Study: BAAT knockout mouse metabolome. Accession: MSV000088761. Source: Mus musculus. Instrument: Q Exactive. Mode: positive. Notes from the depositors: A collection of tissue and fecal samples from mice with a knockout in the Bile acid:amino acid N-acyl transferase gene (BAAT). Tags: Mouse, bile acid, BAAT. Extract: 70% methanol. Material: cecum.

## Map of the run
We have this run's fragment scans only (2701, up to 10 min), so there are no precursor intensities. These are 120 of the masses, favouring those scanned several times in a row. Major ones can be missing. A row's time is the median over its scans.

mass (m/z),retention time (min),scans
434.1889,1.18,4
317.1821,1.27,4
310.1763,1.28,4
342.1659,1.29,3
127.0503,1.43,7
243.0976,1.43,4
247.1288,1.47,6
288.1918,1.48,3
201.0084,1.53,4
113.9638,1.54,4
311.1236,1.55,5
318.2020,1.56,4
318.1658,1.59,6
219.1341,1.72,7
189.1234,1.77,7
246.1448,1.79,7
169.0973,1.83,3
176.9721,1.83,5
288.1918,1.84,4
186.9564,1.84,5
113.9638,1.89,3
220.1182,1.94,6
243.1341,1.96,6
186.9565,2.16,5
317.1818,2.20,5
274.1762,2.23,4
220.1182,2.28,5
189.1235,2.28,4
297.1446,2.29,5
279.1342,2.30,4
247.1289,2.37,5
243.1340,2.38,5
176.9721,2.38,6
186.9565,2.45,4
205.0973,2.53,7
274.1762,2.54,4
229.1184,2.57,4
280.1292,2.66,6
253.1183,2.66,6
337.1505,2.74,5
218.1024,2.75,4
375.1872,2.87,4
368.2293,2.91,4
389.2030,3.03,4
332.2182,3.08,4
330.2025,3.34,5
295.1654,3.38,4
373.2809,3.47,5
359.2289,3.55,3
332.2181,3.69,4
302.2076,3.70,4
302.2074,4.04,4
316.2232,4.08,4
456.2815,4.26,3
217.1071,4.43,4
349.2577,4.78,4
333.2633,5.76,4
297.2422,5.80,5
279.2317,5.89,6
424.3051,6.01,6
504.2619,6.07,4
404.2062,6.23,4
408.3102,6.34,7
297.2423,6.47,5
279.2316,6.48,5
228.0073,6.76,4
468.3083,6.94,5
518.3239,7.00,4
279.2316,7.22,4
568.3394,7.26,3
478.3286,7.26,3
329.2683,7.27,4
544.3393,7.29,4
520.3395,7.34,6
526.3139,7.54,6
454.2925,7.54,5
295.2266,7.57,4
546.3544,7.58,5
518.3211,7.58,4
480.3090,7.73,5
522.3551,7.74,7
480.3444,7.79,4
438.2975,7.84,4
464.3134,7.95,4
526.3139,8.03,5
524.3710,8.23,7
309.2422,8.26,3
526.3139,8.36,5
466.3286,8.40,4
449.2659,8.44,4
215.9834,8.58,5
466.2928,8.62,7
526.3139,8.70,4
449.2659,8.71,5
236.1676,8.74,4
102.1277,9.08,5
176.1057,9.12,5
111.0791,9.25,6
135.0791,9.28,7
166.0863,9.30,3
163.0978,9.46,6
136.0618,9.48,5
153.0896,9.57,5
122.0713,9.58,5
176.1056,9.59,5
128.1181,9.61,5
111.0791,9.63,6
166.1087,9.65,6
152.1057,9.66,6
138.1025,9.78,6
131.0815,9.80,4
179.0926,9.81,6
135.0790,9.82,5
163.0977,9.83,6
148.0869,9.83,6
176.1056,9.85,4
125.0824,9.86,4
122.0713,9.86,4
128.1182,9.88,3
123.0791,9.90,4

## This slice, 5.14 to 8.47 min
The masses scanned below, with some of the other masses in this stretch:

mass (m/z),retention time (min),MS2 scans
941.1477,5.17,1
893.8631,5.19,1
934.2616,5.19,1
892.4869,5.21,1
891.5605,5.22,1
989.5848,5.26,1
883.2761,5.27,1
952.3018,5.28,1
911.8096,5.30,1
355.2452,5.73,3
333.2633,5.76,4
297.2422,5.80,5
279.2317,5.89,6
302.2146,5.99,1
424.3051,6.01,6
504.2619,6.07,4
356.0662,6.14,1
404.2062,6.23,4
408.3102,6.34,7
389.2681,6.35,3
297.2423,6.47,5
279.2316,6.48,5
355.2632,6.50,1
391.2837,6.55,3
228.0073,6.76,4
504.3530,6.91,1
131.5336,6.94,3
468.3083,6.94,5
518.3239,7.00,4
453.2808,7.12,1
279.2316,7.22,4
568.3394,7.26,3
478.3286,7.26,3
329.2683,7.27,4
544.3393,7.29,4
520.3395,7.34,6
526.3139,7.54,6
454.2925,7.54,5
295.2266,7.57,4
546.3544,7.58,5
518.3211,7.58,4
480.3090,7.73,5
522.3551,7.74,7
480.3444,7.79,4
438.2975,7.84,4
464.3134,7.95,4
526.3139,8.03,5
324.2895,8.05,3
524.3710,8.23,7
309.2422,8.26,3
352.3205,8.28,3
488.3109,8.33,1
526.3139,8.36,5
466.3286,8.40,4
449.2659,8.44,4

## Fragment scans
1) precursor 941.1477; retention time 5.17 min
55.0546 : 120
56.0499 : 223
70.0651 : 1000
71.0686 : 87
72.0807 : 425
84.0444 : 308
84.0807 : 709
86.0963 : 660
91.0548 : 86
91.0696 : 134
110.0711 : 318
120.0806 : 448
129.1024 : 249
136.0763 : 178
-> By mass alone: 136.0763 C8H10NO+, 129.1024 C6H13N2O+, 120.0806 C8H10N+, 110.0711 C5H8N3+, 91.0548 C7H7+, 86.0963 C5H12N+, 84.0807 C5H10N+, 84.0444 C4H6NO+, 72.0807 C4H10N+, 70.0651 C4H8N+, 56.0499 C3H6N+, 55.0546 C4H7+. No formula scored well. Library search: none.

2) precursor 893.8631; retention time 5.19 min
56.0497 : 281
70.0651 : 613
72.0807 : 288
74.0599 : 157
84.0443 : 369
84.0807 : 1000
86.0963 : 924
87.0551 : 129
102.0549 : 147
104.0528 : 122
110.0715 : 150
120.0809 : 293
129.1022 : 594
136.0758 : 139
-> By mass alone: 136.0758 C8H10NO+, 129.1022 C6H13N2O+, 120.0809 C8H10N+, 110.0715 C5H8N3+, 102.0549 C4H8NO2+, 87.0551 C3H7N2O+, 86.0963 C5H12N+, 84.0807 C5H10N+, 84.0443 C4H6NO+, 74.0599 C3H8NO+, 72.0807 C4H10N+, 70.0651 C4H8N+, 56.0497 C3H6N+. No formula scored well. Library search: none.

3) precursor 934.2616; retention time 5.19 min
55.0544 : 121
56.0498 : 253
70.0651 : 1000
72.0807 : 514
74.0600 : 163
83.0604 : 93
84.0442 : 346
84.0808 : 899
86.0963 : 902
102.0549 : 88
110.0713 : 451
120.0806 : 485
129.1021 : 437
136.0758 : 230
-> By mass alone: 136.0758 C8H10NO+, 129.1021 C6H13N2O+, 120.0806 C8H10N+, 110.0713 C5H8N3+, 102.0549 C4H8NO2+, 86.0963 C5H12N+, 84.0808 C5H10N+, 84.0442 C4H6NO+, 83.0604 C4H7N2+, 74.0600 C3H8NO+, 72.0807 C4H10N+, 70.0651 C4H8N+, 56.0498 C3H6N+, 55.0544 C4H7+. No formula scored well. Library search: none.

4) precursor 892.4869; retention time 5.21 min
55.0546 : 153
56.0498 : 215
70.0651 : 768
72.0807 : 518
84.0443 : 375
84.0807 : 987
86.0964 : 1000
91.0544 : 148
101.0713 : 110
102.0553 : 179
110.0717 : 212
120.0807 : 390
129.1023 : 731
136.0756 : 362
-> By mass alone: 136.0756 C8H10NO+, 129.1023 C6H13N2O+, 120.0807 C8H10N+, 102.0553 C4H8NO2+, 101.0713 C4H9N2O+, 91.0544 C7H7+, 86.0964 C5H12N+, 84.0807 C5H10N+, 84.0443 C4H6NO+, 72.0807 C4H10N+, 70.0651 C4H8N+, 56.0498 C3H6N+, 55.0546 C4H7+. No formula scored well. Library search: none.

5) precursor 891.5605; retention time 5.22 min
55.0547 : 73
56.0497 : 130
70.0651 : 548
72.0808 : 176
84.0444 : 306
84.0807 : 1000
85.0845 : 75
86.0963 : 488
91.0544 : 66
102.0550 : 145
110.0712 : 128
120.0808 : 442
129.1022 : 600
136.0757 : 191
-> By mass alone: 136.0757 C8H10NO+, 129.1022 C6H13N2O+, 120.0808 C8H10N+, 110.0712 C5H8N3+, 102.0550 C4H8NO2+, 91.0544 C7H7+, 86.0963 C5H12N+, 84.0807 C5H10N+, 84.0444 C4H6NO+, 72.0808 C4H10N+, 70.0651 C4H8N+, 56.0497 C3H6N+, 55.0547 C4H7+. No formula scored well. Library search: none.

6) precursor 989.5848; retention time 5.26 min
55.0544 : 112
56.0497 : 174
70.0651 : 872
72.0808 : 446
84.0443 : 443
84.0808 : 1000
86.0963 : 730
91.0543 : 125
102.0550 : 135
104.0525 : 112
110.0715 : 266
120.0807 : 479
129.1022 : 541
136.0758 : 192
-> By mass alone: 136.0758 C8H10NO+, 129.1022 C6H13N2O+, 120.0807 C8H10N+, 110.0715 C5H8N3+, 102.0550 C4H8NO2+, 91.0543 C7H7+, 86.0963 C5H12N+, 84.0808 C5H10N+, 84.0443 C4H6NO+, 72.0808 C4H10N+, 70.0651 C4H8N+, 56.0497 C3H6N+, 55.0544 C4H7+. No formula scored well. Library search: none.

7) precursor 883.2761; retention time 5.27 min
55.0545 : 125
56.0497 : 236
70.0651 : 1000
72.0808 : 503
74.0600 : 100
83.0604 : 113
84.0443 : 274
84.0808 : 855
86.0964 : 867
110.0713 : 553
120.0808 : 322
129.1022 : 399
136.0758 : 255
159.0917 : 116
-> By mass alone: 159.0917 C10H11N2+, 136.0758 C8H10NO+, 129.1022 C6H13N2O+, 120.0808 C8H10N+, 110.0713 C5H8N3+, 86.0964 C5H12N+, 84.0808 C5H10N+, 84.0443 C4H6NO+, 83.0604 C4H7N2+, 74.0600 C3H8NO+, 72.0808 C4H10N+, 70.0651 C4H8N+, 56.0497 C3H6N+, 55.0545 C4H7+. No formula scored well. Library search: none.

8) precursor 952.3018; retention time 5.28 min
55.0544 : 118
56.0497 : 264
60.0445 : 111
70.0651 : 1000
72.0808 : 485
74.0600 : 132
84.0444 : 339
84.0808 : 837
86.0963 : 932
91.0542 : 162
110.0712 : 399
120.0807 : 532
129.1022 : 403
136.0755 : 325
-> By mass alone: 136.0755 C8H10NO+, 129.1022 C6H13N2O+, 120.0807 C8H10N+, 110.0712 C5H8N3+, 91.0542 C7H7+, 86.0963 C5H12N+, 84.0808 C5H10N+, 84.0444 C4H6NO+, 74.0600 C3H8NO+, 72.0808 C4H10N+, 70.0651 C4H8N+, 60.0445 C2H6NO+, 56.0497 C3H6N+, 55.0544 C4H7+. No formula scored well. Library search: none.

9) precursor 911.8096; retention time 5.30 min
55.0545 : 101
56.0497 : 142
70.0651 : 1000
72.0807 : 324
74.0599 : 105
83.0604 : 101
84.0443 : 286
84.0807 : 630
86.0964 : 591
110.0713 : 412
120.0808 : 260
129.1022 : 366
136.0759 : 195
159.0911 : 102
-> By mass alone: 159.0911 C10H11N2+, 136.0759 C8H10NO+, 129.1022 C6H13N2O+, 120.0808 C8H10N+, 110.0713 C5H8N3+, 86.0964 C5H12N+, 84.0807 C5H10N+, 84.0443 C4H6NO+, 83.0604 C4H7N2+, 74.0599 C3H8NO+, 72.0807 C4H10N+, 70.0651 C4H8N+, 56.0497 C3H6N+, 55.0545 C4H7+. No formula scored well. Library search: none.

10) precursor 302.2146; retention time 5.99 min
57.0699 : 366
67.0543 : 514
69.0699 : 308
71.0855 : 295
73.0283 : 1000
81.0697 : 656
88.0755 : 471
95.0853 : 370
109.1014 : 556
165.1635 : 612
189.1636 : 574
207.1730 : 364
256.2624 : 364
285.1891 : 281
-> Ion formula probably C16H32NO2S+. A better scan would help confirm this.
Peaks: 285.1891 C16H29O2S+; 189.1636 C14H21+; 165.1635 C12H21+; 109.1014 C8H13+; 95.0853 C7H11+; 88.0755 C4H10NO+; 81.0697 C6H9+; 73.0283 C3H5O2+; 71.0855 C5H11+; 69.0699 C5H9+; 67.0543 C5H7+; 57.0699 C4H9+

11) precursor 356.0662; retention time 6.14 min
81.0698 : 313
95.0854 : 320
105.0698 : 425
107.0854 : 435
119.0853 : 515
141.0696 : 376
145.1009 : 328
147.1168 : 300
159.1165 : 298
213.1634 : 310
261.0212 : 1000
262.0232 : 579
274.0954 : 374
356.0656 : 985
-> By mass alone: 147.1168 C11H15+, 145.1009 C11H13+, 141.0696 C11H9+, 119.0853 C9H11+, 107.0854 C8H11+, 105.0698 C8H9+, 95.0854 C7H11+, 81.0698 C6H9+. No formula scored well. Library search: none.

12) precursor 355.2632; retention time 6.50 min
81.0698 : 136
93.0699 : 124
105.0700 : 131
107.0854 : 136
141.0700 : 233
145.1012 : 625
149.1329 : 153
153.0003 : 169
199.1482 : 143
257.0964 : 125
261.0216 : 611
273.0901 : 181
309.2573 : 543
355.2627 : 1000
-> Ion formula C24H35O2+; adduct and structure open. Likely class: Steroids and steroid derivatives. May be an in-source fragment.
Peaks: 355.2627 C24H35O2+ precursor; 309.2573 C23H33+; 199.1482 C15H19+; 149.1329 C11H17+; 145.1012 C11H13+; 141.0700 C11H9+; 107.0854 C8H11+; 105.0700 C8H9+; 93.0699 C7H9+; 81.0698 C6H9+

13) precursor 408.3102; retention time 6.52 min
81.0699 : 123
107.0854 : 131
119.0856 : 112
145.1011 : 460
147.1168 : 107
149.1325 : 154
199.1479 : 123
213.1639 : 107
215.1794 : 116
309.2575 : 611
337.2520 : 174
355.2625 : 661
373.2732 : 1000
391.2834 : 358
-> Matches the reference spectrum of 12-Ketolithocholic acid. Formula C24H38O4, ion [M+NH4]+, structure CC(CCC(=O)O)C1CCC2C3CCC4CC(O)CCC4(C)C3CC(=O)C12C. Class: Lipids and lipid-like molecules > Steroids and steroid derivatives.
Peaks: 391.2834 C24H39O4+; 373.2732 C24H37O3+; 355.2625 C24H35O2+; 337.2520 C24H33O+; 309.2575 C23H33+; 215.1794 C16H23+; 213.1639 C16H21+; 199.1479 C15H19+; 149.1325 C11H17+; 147.1168 C11H15+; 145.1011 C11H13+; 119.0856 C9H11+; 107.0854 C8H11+; 81.0699 C6H9+

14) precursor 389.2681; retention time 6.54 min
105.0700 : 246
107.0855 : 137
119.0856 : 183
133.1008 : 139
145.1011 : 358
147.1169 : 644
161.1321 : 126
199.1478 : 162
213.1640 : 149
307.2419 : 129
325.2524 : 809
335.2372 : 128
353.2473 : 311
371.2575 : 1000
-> Ion formula C24H37O4+; adduct and structure open. Likely class: Steroids and steroid derivatives.
Peaks: 371.2575 C24H35O3+; 353.2473 C24H33O2+; 335.2372 C24H31O+; 325.2524 C23H33O+; 307.2419 C23H31+; 213.1640 C16H21+; 199.1478 C15H19+; 161.1321 C12H17+; 147.1169 C11H15+; 145.1011 C11H13+; 133.1008 C10H13+; 119.0856 C9H11+; 107.0855 C8H11+; 105.0700 C8H9+

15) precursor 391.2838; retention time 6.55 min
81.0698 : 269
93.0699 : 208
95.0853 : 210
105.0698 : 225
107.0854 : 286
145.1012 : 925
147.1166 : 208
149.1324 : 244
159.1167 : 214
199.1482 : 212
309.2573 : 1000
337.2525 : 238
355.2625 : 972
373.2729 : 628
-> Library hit: 12-Ketolithocholic acid; C24H38O4; [M+H]+; CC(CCC(=O)O)C1CCC2C3CCC4CC(O)CCC4(C)C3CC(=O)C12C. Belongs to Steroids and steroid derivatives.
Peaks: 373.2729 C24H37O3+; 355.2625 C24H35O2+; 337.2525 C24H33O+; 309.2573 C23H33+; 199.1482 C15H19+; 159.1167 C12H15+; 149.1324 C11H17+; 147.1166 C11H15+; 145.1012 C11H13+; 107.0854 C8H11+; 105.0698 C8H9+; 95.0853 C7H11+; 93.0699 C7H9+; 81.0698 C6H9+

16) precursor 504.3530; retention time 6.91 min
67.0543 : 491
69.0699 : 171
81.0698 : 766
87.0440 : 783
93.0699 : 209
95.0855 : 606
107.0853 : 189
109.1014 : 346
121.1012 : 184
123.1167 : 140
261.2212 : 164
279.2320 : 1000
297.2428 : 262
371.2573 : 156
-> Tentative formulas, best first: C26H50NO8+ 0.81. If C26H50NO8+: fragments: 371.2573 C24H35O3+, 297.2428 C18H33O3+, 279.2320 C18H31O2+, 261.2212 C18H29O+, 123.1167 C9H15+, 121.1012 C9H13+, 109.1014 C8H13+, 107.0853 C8H11+, 95.0855 C7H11+, 93.0699 C7H9+, 87.0440 C4H7O2+, 81.0698 C6H9+, 69.0699 C5H9+, 67.0543 C5H7+. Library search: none. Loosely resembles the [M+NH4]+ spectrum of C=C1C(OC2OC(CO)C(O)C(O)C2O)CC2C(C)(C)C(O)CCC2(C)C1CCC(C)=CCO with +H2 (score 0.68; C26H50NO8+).

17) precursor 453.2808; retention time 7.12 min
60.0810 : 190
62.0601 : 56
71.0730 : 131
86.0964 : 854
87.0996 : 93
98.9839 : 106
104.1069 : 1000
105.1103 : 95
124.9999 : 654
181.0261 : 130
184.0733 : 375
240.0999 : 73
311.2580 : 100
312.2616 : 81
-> Ion formula probably C21H43NO7P+. Likely class: Glycerophospholipids. What was isolated is the M+1 isotope of that ion.

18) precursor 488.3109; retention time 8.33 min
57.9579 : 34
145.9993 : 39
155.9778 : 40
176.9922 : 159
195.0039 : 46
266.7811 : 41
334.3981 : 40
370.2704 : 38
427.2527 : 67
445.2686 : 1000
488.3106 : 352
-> Likely the lipid LPE O-18:1 (C23H48NO6P, [M+Na]+).
Peaks: 488.3106 C23H48NNaO6P+ precursor; 445.2686 C21H43NaO6P+; 176.9922 C3H7NaO5P+

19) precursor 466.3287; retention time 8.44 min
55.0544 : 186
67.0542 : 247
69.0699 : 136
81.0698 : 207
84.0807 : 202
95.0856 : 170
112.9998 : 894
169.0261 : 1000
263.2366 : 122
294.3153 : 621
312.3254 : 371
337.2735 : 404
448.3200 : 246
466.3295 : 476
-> Appears at about the same time as scan 18, and together they fit one molecule, C23H48NO6P, as [M+Na]+ there and [M+H]+ here. Likely the lipid LPE O-18:1 (C23H48NO6P, [M+H]+).
Peaks: 466.3295 C23H49NO6P+ precursor; 448.3200 C23H47NO5P+; 337.2735 C21H37O3+; 312.3254 C20H42NO+; 294.3153 C20H40N+; 169.0261 C4H10O5P+; 112.9998 CH6O4P+; 95.0856 C7H11+; 84.0807 C5H10N+; 81.0698 C6H9+; 69.0699 C5H9+; 67.0542 C5H7+; 55.0544 C4H7+

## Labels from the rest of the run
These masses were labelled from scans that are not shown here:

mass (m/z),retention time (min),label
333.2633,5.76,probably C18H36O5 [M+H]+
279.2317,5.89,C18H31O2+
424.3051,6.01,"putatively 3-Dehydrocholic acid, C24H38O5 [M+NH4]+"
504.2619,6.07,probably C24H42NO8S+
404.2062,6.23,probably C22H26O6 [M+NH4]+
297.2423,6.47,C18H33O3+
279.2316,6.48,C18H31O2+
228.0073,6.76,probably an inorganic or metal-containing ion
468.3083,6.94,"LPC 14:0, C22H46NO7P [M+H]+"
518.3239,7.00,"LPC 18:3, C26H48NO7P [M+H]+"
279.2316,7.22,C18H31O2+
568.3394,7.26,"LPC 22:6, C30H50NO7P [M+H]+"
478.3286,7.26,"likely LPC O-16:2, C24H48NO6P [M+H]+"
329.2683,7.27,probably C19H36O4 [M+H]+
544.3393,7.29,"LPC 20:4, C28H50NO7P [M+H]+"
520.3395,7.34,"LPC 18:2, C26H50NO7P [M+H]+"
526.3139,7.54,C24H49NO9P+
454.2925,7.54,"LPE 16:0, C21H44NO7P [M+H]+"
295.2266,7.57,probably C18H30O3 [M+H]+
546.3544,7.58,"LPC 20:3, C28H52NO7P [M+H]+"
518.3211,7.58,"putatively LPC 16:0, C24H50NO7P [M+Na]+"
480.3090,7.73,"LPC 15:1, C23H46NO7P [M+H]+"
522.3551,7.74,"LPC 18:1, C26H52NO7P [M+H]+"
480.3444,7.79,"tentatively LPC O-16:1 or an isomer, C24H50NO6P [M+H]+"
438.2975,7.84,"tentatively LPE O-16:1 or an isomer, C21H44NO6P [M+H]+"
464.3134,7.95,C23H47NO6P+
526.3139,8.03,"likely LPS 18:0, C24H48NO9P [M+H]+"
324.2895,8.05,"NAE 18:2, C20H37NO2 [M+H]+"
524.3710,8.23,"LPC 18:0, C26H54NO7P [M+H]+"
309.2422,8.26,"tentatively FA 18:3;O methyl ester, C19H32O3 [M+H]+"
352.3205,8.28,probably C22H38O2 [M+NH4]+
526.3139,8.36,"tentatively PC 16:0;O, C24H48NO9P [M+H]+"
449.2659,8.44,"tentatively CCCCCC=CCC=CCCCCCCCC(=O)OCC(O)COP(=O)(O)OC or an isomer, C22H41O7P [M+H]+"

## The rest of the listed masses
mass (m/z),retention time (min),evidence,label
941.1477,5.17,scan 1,unlabelled
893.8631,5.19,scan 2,unlabelled
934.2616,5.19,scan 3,unlabelled
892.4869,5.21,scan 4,unlabelled
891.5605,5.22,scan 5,unlabelled
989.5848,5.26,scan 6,unlabelled
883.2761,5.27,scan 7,unlabelled
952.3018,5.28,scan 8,unlabelled
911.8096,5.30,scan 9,unlabelled
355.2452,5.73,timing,probably [M+Na]+ of the molecule that gives 333.2633 (C18H36O5)
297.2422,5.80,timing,probably [M+H-2H2O]+ of the molecule that gives 333.2633 (C18H36O5)
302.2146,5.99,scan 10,tentatively C16H32NO2S+
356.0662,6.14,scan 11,unlabelled
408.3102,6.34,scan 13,"putatively 12-Ketolithocholic acid, C24H38O4 [M+NH4]+"
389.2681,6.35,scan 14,C24H37O4+
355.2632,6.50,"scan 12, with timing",probably [M+H-2H2O]+ of the molecule that gives 391.2837 (putatively 12-Ketolithocholic acid)
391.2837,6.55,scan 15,"putatively 12-Ketolithocholic acid, C24H38O4 [M+H]+"
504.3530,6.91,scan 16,unlabelled
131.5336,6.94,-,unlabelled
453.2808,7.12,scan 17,perhaps an isotope peak of C21H43NO7P+
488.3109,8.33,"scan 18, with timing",probably [M+Na]+ of the molecule that gives 466.3286 (likely LPE O-18:1)
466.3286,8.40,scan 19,"likely LPE O-18:1, C23H48NO6P [M+H]+"

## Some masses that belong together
- At 5.76 min, 3 masses probably come from one molecule, C18H36O5: 333.2633 [M+H]+, 355.2452 [M+Na]+ and 297.2422 [M+H-2H2O]+.
- At 6.55 min, 2 masses probably come from one molecule, putatively 12-Ketolithocholic acid (C24H38O4): 391.2837 [M+H]+ and 355.2632 [M+H-2H2O]+.
- At 8.40 min, 2 masses probably come from one molecule, likely LPE O-18:1 (C23H48NO6P): 466.3286 [M+H]+ and 488.3109 [M+Na]+.